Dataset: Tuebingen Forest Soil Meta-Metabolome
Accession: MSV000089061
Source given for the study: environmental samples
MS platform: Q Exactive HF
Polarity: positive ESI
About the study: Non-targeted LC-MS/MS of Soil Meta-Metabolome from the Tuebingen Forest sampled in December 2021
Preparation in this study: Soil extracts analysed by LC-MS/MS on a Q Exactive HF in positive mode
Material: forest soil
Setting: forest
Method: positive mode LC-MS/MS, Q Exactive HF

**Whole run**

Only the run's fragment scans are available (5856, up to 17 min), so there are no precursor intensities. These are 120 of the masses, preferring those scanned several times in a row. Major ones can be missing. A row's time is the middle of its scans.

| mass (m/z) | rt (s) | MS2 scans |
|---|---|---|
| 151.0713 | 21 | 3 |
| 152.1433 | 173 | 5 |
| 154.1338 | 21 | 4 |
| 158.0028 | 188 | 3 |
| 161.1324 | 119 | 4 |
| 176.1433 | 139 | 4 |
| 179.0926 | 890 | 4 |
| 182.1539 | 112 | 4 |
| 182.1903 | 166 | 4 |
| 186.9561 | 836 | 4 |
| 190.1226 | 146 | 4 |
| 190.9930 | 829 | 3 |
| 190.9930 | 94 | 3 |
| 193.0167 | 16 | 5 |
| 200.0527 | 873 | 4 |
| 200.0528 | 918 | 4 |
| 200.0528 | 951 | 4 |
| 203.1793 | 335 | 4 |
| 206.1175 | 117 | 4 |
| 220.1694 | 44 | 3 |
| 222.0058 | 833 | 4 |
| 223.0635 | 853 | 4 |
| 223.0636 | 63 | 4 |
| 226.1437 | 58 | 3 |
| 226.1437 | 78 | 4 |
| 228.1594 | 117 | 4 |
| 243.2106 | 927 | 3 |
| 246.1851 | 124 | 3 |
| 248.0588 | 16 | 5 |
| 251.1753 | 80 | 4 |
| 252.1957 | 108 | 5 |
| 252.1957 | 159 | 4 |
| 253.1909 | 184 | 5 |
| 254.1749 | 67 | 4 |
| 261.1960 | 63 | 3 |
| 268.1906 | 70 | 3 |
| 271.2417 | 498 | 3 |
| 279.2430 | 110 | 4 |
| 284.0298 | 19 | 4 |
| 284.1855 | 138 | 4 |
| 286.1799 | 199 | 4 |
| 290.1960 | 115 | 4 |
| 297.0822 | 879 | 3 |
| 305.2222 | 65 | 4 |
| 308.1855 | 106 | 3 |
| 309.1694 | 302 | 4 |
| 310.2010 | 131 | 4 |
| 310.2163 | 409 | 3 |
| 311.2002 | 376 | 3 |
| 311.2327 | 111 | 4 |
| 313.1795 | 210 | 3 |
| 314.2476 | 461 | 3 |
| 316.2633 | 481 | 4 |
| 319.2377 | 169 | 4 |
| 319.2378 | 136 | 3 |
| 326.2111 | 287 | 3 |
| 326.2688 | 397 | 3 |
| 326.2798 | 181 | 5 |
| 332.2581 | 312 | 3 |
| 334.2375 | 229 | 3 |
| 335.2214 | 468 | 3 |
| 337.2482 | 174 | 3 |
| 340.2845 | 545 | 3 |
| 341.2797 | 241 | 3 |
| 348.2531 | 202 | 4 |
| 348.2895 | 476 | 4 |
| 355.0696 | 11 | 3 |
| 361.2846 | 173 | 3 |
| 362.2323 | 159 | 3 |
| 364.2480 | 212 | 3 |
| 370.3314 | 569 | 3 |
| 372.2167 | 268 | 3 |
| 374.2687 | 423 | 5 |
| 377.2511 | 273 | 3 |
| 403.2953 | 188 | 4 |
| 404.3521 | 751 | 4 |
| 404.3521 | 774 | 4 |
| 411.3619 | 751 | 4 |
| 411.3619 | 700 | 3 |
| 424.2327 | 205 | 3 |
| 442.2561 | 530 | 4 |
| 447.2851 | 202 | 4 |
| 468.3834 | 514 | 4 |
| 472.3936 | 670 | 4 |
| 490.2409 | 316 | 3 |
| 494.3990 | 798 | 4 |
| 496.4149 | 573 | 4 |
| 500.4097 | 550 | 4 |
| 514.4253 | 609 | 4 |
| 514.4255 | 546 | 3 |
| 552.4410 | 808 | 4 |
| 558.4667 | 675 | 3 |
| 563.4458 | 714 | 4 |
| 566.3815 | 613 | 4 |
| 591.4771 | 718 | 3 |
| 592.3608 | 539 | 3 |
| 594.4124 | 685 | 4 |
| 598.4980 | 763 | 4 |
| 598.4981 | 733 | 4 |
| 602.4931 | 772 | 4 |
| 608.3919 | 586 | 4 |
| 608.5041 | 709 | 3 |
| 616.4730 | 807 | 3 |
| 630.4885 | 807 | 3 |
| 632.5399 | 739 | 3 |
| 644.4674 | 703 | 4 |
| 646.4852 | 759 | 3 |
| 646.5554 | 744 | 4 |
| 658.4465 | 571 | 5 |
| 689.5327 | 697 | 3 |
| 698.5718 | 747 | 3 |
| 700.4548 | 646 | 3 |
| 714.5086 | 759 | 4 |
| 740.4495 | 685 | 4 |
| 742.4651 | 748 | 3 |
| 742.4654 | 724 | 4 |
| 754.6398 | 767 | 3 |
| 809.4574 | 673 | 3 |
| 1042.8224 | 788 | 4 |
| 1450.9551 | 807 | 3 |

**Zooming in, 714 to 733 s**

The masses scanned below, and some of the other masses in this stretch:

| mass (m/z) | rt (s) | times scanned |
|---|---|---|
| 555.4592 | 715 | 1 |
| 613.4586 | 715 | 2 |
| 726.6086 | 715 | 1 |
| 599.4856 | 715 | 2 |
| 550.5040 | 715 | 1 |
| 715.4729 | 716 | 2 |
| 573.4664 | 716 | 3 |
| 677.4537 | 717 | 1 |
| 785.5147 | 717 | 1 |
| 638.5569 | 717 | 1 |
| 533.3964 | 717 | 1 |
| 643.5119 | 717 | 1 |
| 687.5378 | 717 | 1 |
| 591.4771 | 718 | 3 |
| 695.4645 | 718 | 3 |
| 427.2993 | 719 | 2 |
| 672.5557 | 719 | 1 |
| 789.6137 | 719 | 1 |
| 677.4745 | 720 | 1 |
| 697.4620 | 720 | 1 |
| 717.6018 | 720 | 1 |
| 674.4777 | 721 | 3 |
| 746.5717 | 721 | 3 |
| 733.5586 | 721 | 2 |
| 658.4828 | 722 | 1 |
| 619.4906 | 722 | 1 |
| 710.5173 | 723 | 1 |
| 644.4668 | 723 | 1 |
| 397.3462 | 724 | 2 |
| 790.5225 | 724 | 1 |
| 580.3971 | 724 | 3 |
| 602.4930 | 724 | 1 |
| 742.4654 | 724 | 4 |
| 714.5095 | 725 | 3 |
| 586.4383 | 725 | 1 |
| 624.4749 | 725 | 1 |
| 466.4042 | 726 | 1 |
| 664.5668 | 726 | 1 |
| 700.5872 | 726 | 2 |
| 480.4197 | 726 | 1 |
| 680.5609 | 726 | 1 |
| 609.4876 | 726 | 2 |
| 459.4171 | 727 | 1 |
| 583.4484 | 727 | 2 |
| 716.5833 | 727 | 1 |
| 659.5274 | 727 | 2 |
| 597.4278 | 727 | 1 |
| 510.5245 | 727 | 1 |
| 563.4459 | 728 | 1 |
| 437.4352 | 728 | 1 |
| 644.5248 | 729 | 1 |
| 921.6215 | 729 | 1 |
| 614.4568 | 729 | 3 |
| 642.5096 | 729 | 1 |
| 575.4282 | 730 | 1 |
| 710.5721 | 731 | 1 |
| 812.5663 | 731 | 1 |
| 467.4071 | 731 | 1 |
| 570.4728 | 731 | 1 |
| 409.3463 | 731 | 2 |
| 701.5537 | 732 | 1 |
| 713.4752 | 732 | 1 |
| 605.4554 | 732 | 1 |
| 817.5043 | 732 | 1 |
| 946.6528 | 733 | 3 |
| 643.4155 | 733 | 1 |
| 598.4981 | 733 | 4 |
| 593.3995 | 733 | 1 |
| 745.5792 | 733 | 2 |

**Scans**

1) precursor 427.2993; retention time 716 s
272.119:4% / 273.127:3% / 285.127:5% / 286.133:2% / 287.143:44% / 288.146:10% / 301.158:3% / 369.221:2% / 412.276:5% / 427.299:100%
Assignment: Ion formula probably C31H39O+. Confidence 0.51.
Peak formulas, by exact mass:
- 273.127 = C20H17O+
- 285.127 = C21H17O+
- 287.143 = C21H19O+
- 301.158 = C22H21O+
- 369.221 = C27H29O+ (C4H10 lost)
- 412.276 = C30H36O+•
- 427.299 = C31H39O+ precursor

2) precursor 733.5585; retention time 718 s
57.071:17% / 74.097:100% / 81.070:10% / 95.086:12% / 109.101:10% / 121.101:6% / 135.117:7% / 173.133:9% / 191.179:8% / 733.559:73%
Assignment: Fragments with one fitting formula: 109.101 C8H13+, 95.086 C7H11+. No confident formula. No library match.

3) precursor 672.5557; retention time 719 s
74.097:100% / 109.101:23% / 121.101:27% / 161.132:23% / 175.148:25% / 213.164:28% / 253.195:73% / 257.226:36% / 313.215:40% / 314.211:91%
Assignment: Fragments with one fitting formula: 109.101 C8H13+. No confident formula. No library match.

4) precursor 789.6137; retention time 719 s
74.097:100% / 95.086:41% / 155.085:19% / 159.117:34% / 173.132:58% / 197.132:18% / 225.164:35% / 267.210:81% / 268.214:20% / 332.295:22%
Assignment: Fragments with one fitting formula: 155.085 C12H11+, 95.086 C7H11+, 74.097 C4H12N+. No confident formula. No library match.

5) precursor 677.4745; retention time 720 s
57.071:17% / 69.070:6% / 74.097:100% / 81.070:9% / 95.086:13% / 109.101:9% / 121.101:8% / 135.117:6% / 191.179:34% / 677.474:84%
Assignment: Fragments with one fitting formula: 109.101 C8H13+, 95.086 C7H11+, 81.070 C6H9+, 74.097 C4H12N+. No confident formula. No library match.

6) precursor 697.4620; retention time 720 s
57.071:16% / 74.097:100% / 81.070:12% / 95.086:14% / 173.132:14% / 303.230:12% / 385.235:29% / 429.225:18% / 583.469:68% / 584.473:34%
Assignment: Fragments with one fitting formula: 95.086 C7H11+, 81.070 C6H9+. No confident formula. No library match.

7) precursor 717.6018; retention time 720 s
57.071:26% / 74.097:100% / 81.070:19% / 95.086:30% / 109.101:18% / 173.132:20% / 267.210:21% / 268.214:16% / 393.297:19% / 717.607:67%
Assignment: Fragments with one fitting formula: 109.101 C8H13+, 95.086 C7H11+, 81.070 C6H9+, 74.097 C4H12N+. No confident formula. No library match.

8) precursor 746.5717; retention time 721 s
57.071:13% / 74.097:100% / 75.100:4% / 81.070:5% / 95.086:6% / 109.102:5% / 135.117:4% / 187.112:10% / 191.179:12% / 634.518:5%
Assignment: Fragments with one fitting formula: 109.102 C8H13+, 95.086 C7H11+, 81.070 C6H9+. No confident formula. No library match.

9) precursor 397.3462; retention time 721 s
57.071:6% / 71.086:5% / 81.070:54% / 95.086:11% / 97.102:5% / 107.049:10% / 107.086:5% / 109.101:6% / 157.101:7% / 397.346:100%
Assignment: C28H45O+; most likely C28H44O as [M+H]+. No structure assigned. Confidence 0.75. Class: Steroids and steroid derivatives.
Candidates for C28H44O [M+H]+, with the chance of each:
- 0.10 campesta-3,5-dien-7-one, CC(C)C(C)CCC(C)C1CCC2C3C(=O)C=C4C=CCCC4(C)C3CCC12C
- 0.90 other
Peak formulas, by exact mass:
- 57.071 = C4H9+
- 71.086 = C5H11+
- 81.070 = C6H9+
- 95.086 = C7H11+
- 97.102 = C7H13+
- 107.049 = C7H7O+
- 107.086 = C8H11+
- 109.101 = C8H13+
- 397.346 = C28H45O+ precursor

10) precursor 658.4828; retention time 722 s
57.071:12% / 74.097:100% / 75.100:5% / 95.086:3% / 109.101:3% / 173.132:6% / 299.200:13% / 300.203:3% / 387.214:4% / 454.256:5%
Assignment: Fragments with one fitting formula: 74.097 C4H12N+. No confident formula. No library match.

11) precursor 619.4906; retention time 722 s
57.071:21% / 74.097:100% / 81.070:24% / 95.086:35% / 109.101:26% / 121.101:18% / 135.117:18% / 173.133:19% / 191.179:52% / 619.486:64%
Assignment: Fragments with one fitting formula: 109.101 C8H13+, 95.086 C7H11+, 81.070 C6H9+. No confident formula. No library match.

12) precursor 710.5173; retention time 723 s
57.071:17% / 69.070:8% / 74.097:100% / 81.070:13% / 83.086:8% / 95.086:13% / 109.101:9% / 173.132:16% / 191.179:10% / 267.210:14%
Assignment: Fragments with one fitting formula: 109.101 C8H13+, 95.086 C7H11+, 83.086 C6H11+, 81.070 C6H9+, 74.097 C4H12N+. No confident formula. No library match.

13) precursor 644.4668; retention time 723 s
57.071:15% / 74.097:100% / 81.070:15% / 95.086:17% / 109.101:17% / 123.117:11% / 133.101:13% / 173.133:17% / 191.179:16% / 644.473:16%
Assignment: Ion formula probably C42H62NO4+. Confidence 0.59.
Peak formulas, by exact mass:
- 57.071 = C4H9+
- 74.097 = C4H12N+
- 81.070 = C6H9+
- 95.086 = C7H11+
- 109.101 = C8H13+
- 191.179 = C14H23+
- 644.473 = C42H62NO4+ precursor

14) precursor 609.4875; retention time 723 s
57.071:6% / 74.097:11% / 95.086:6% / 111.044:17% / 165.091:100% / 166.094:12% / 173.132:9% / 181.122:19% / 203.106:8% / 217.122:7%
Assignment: Ion formula probably C40H65O4+. This ion alone may not settle the call. Confidence 0.73.
Peak formulas, by exact mass:
- 57.071 = C4H9+
- 95.086 = C7H11+
- 111.044 = C6H7O2+
- 165.091 = C10H13O2+
- 181.122 = C11H17O2+
- 203.106 = C13H15O2+
- 217.122 = C14H17O2+

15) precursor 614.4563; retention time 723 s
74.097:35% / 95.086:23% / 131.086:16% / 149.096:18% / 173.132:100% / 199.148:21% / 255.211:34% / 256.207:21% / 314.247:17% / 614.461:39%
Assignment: Fragments with one fitting formula: 149.096 C10H13O+, 95.086 C7H11+. No confident formula. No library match.

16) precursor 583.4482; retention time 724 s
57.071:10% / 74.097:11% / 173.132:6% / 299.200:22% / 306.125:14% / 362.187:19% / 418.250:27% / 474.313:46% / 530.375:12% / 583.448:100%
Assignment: Ion formula probably C39H60NaO2+. This ion alone may not settle the call.

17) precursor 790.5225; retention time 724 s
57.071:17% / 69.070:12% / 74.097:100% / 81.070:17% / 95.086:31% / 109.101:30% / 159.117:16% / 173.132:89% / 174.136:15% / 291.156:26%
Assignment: Fragments with one fitting formula: 109.101 C8H13+, 95.086 C7H11+, 81.070 C6H9+. No confident formula. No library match.

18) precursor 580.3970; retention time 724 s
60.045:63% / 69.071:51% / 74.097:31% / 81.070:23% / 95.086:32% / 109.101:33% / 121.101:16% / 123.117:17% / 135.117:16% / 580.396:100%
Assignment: Fragments with one fitting formula: 109.101 C8H13+, 95.086 C7H11+, 81.070 C6H9+. No confident formula. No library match.

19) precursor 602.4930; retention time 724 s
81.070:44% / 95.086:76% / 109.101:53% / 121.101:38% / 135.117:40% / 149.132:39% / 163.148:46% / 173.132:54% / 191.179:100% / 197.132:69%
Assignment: Tentative formulas, best first: C41H64NO2+, score 0.81. Under C41H64NO2+: assigned ions: 197.132 C15H17+, 191.179 C14H23+, 163.148 C12H19+, 109.101 C8H13+, 95.086 C7H11+, 81.070 C6H9+. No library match.

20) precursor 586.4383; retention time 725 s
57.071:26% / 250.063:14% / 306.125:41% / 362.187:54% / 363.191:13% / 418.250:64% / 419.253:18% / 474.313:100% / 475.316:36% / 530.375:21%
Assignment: C36H61NO3P+; most likely C36H60NO3P as [M+H]+. No structure assigned. Confidence 0.82. Class: Benzene and substituted derivatives.
Candidates for C36H60NO3P [M+H]+, with the chance of each:
- 0.11 CCCCN(CCCC)P(=O)(Oc1ccc(C(C)(C)C)cc1C(C)(C)C)Oc1ccc(C(C)(C)C)cc1C(C)(C)C (in silico)
- 0.03 CC(C)(C)c1cc(C(C)(C)C)c(OP(N)(=O)Oc2c(C(C)(C)C)cc(C(C)(C)C)cc2C(C)(C)C)c(C(C)(C)C)c1 (in silico)
- 0.86 other
Peak formulas, by exact mass:
- 57.071 = C4H9+
- 250.063 = C12H13NO3P+
- 306.125 = C16H21NO3P+
- 362.187 = C20H29NO3P+
- 418.250 = C24H37NO3P+
- 474.313 = C28H45NO3P+
- 530.375 = C32H53NO3P+ (C4H8 lost)

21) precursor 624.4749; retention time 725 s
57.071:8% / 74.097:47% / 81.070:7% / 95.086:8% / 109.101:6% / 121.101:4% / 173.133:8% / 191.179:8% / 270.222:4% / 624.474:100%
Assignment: Fragments with one fitting formula: 109.101 C8H13+, 95.086 C7H11+, 81.070 C6H9+. No confident formula. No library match.

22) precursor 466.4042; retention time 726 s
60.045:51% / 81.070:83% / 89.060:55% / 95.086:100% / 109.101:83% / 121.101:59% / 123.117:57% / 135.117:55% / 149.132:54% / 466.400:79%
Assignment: Fragments with one fitting formula: 109.101 C8H13+, 95.086 C7H11+, 89.060 C4H9O2+, 81.070 C6H9+. Commonly read as 89.060 (polyethylene glycol unit), though other structures fit. No confident formula. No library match.

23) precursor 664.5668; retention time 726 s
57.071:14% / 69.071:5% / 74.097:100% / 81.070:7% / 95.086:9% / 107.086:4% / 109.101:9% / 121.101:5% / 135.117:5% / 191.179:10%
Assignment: Fragments with one fitting formula: 109.101 C8H13+, 95.086 C7H11+, 81.070 C6H9+. No confident formula. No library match.

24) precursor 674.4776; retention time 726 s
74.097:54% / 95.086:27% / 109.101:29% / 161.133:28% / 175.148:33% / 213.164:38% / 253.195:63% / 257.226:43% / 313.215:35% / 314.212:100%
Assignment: Fragments with one fitting formula: 109.101 C8H13+, 95.086 C7H11+. No confident formula. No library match.

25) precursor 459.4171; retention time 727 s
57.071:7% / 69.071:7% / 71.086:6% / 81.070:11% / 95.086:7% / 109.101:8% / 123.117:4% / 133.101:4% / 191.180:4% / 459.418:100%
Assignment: Ion formula C29H56NaO2+; adduct and structure open. This ion alone may not settle the call. Confidence 0.96.
Peak formulas, by exact mass:
- 57.071 = C4H9+
- 69.071 = C5H9+
- 71.086 = C5H11+
- 81.070 = C6H9+
- 95.086 = C7H11+
- 109.101 = C8H13+
- 191.180 = C14H23+
- 459.418 = C29H56NaO2+ precursor

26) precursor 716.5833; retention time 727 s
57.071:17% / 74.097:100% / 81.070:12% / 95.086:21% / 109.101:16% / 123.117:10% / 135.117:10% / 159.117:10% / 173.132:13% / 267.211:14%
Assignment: Fragments with one fitting formula: 109.101 C8H13+, 95.086 C7H11+, 81.070 C6H9+. No confident formula. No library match.

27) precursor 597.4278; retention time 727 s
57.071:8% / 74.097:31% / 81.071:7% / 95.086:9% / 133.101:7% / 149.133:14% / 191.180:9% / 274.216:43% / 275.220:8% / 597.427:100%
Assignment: Fragments with one fitting formula: 95.086 C7H11+. No confident formula. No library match.

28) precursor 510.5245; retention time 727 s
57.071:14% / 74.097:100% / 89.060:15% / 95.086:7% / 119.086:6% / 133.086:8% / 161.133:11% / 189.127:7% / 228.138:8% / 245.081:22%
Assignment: Fragments with one fitting formula: 119.086 C9H11+, 95.086 C7H11+, 89.060 C4H9O2+. Commonly read as 89.060 (polyethylene glycol unit), though other structures fit. No confident formula. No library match.

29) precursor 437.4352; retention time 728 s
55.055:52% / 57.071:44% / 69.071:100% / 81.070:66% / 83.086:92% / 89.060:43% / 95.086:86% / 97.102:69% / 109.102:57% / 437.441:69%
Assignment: Fragments with one fitting formula: 109.102 C8H13+, 97.102 C7H13+, 95.086 C7H11+, 89.060 C4H9O2+, 83.086 C6H11+. Commonly read as 89.060 (polyethylene glycol unit), though other structures fit. No confident formula. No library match.

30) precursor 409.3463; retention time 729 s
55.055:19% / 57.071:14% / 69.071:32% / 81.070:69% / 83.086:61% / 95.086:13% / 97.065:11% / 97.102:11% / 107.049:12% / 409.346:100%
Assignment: Ion formula C29H45O+; adduct and structure open. Confidence 0.99.
Candidates, with the chance of each:
- 0.09 CCC(C=CC(C)C1CCC2C3CC(=O)C4=CC=CCC4(C)C3CCC12C)C(C)C as [M+H]+
- 0.06 CCC(C=CC(C)C1CCC2C3C(=O)C=C4C=CCCC4(C)C3CCC12C)C(C)C as [M+H]+
- 0.04 CCC(C=CC(C)C1CCC2C3C=CC4(OO)CC(O)CCC4(C)C3CCC12C)C(C)C as [M+H-2H2O]+
- 0.81 other
Peak formulas, by exact mass:
- 55.055 = C4H7+
- 57.071 = C4H9+
- 69.071 = C5H9+
- 81.070 = C6H9+
- 83.086 = C6H11+
- 95.086 = C7H11+
- 97.065 = C6H9O+
- 97.102 = C7H13+
- 107.049 = C7H7O+
- 409.346 = C29H45O+ precursor

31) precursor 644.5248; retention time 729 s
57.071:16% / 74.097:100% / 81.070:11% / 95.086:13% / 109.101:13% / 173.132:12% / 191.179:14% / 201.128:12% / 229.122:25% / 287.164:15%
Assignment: Ion formula C40H70NO5+; adduct and structure open. Confidence 0.96.
Peak formulas, by exact mass:
- 57.071 = C4H9+
- 81.070 = C6H9+
- 95.086 = C7H11+
- 109.101 = C8H13+
- 191.179 = C14H23+
- 201.128 = C14H17O+
- 229.122 = C15H17O2+
- 287.164 = C18H23O3+

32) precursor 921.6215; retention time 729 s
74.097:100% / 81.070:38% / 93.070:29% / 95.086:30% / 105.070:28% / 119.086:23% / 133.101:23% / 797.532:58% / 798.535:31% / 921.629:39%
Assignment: Fragments with one fitting formula: 119.086 C9H11+, 105.070 C8H9+, 95.086 C7H11+, 93.070 C7H9+. No confident formula. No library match.

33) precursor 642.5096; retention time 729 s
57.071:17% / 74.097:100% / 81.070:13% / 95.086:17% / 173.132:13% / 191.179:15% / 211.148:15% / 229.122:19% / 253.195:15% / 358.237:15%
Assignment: Fragments with one fitting formula: 95.086 C7H11+, 81.070 C6H9+. No confident formula. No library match.

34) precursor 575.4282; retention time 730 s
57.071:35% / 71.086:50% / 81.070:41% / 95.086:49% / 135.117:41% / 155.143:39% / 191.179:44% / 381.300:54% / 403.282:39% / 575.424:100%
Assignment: Fragments with one fitting formula: 155.143 C10H19O+, 95.086 C7H11+. No confident formula. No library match.

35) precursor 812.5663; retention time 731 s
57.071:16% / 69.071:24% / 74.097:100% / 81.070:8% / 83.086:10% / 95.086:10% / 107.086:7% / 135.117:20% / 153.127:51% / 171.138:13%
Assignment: Fragments with one fitting formula: 171.138 C10H19O2+, 153.127 C10H17O+, 107.086 C8H11+, 95.086 C7H11+, 83.086 C6H11+. No confident formula. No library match.

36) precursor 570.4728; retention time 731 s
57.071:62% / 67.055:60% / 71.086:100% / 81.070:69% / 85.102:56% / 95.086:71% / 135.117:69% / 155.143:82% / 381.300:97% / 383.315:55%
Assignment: Ion formula C33H64NO6+; adduct and structure open. Confidence 0.91. Class: Glycerolipids.
Peak formulas, by exact mass:
- 57.071 = C4H9+
- 67.055 = C5H7+
- 71.086 = C5H11+
- 81.070 = C6H9+
- 85.102 = C6H13+
- 95.086 = C7H11+
- 155.143 = C10H19O+
- 381.300 = C23H41O4+

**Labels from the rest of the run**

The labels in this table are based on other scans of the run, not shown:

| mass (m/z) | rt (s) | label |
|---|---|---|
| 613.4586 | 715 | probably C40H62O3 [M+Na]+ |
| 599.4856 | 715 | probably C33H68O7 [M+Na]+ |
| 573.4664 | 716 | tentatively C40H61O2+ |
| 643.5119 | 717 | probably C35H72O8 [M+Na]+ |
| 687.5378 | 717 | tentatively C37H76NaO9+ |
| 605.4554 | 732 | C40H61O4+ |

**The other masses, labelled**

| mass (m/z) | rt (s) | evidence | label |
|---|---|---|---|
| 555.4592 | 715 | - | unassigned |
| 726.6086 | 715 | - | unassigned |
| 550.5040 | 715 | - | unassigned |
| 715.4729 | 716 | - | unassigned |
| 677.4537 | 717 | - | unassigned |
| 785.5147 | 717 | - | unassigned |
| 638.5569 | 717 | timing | probably [M+NH4]+ of the molecule that gives 643.5119 (C35H72O8) |
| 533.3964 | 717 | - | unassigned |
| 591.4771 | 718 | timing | probably [M+H]+ of the molecule that gives 613.4586 (C40H62O3) |
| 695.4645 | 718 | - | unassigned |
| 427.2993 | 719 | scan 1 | tentatively C31H39O+ |
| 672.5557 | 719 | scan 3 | unassigned |
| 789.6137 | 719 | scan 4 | unassigned |
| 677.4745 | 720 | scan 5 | unassigned |
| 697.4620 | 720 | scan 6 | unassigned |
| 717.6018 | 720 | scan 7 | unassigned |
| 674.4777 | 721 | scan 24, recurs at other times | unassigned (perhaps background, or a peak's tail) |
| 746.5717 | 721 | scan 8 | unassigned |
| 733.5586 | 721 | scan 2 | unassigned |
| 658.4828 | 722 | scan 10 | unassigned |
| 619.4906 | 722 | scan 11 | unassigned |
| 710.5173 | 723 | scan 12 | unassigned |
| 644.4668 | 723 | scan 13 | tentatively C42H62NO4+ |
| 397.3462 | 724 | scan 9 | probably C28H44O [M+H]+ |
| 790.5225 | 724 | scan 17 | unassigned |
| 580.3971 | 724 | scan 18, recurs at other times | unassigned (perhaps background, or a peak's tail) |
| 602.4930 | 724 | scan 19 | unassigned |
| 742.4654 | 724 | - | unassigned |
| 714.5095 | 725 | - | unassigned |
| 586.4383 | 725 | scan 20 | probably C36H60NO3P [M+H]+ |
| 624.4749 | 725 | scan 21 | unassigned |
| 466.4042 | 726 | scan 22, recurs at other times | unassigned (perhaps background, or a peak's tail) |
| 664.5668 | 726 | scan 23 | unassigned |
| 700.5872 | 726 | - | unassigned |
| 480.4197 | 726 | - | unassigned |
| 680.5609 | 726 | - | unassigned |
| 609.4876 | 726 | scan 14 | tentatively C40H65O4+ |
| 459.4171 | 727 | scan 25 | probably C29H56NaO2+ |
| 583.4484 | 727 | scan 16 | tentatively C39H60NaO2+ |
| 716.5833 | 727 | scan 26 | unassigned |
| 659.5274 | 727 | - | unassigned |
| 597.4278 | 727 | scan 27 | unassigned |
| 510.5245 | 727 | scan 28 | unassigned |
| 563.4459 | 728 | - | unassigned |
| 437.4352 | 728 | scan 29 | unassigned |
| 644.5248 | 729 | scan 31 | C40H70NO5+ |
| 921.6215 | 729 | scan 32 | unassigned |
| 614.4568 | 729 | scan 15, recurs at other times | unassigned (perhaps background, or a peak's tail) |
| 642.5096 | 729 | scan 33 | unassigned |
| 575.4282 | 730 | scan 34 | unassigned |
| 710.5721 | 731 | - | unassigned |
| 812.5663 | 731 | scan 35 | unassigned |
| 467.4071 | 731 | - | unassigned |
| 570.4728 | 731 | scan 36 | C33H64NO6+ |
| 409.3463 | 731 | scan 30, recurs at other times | C29H45O+ (perhaps background, or a peak's tail) |
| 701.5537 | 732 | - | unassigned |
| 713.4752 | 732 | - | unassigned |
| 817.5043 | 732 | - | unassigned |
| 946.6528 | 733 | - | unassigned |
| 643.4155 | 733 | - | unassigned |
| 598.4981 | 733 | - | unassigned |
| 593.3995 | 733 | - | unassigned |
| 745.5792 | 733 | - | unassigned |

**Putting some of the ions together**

- At 715 s, 2 masses probably come from one molecule, C40H62O3: 613.4586 [M+Na]+ and 591.4771 [M+H]+.
- At 717 s, 2 masses probably come from one molecule, C35H72O8: 643.5119 [M+Na]+ and 638.5569 [M+NH4]+.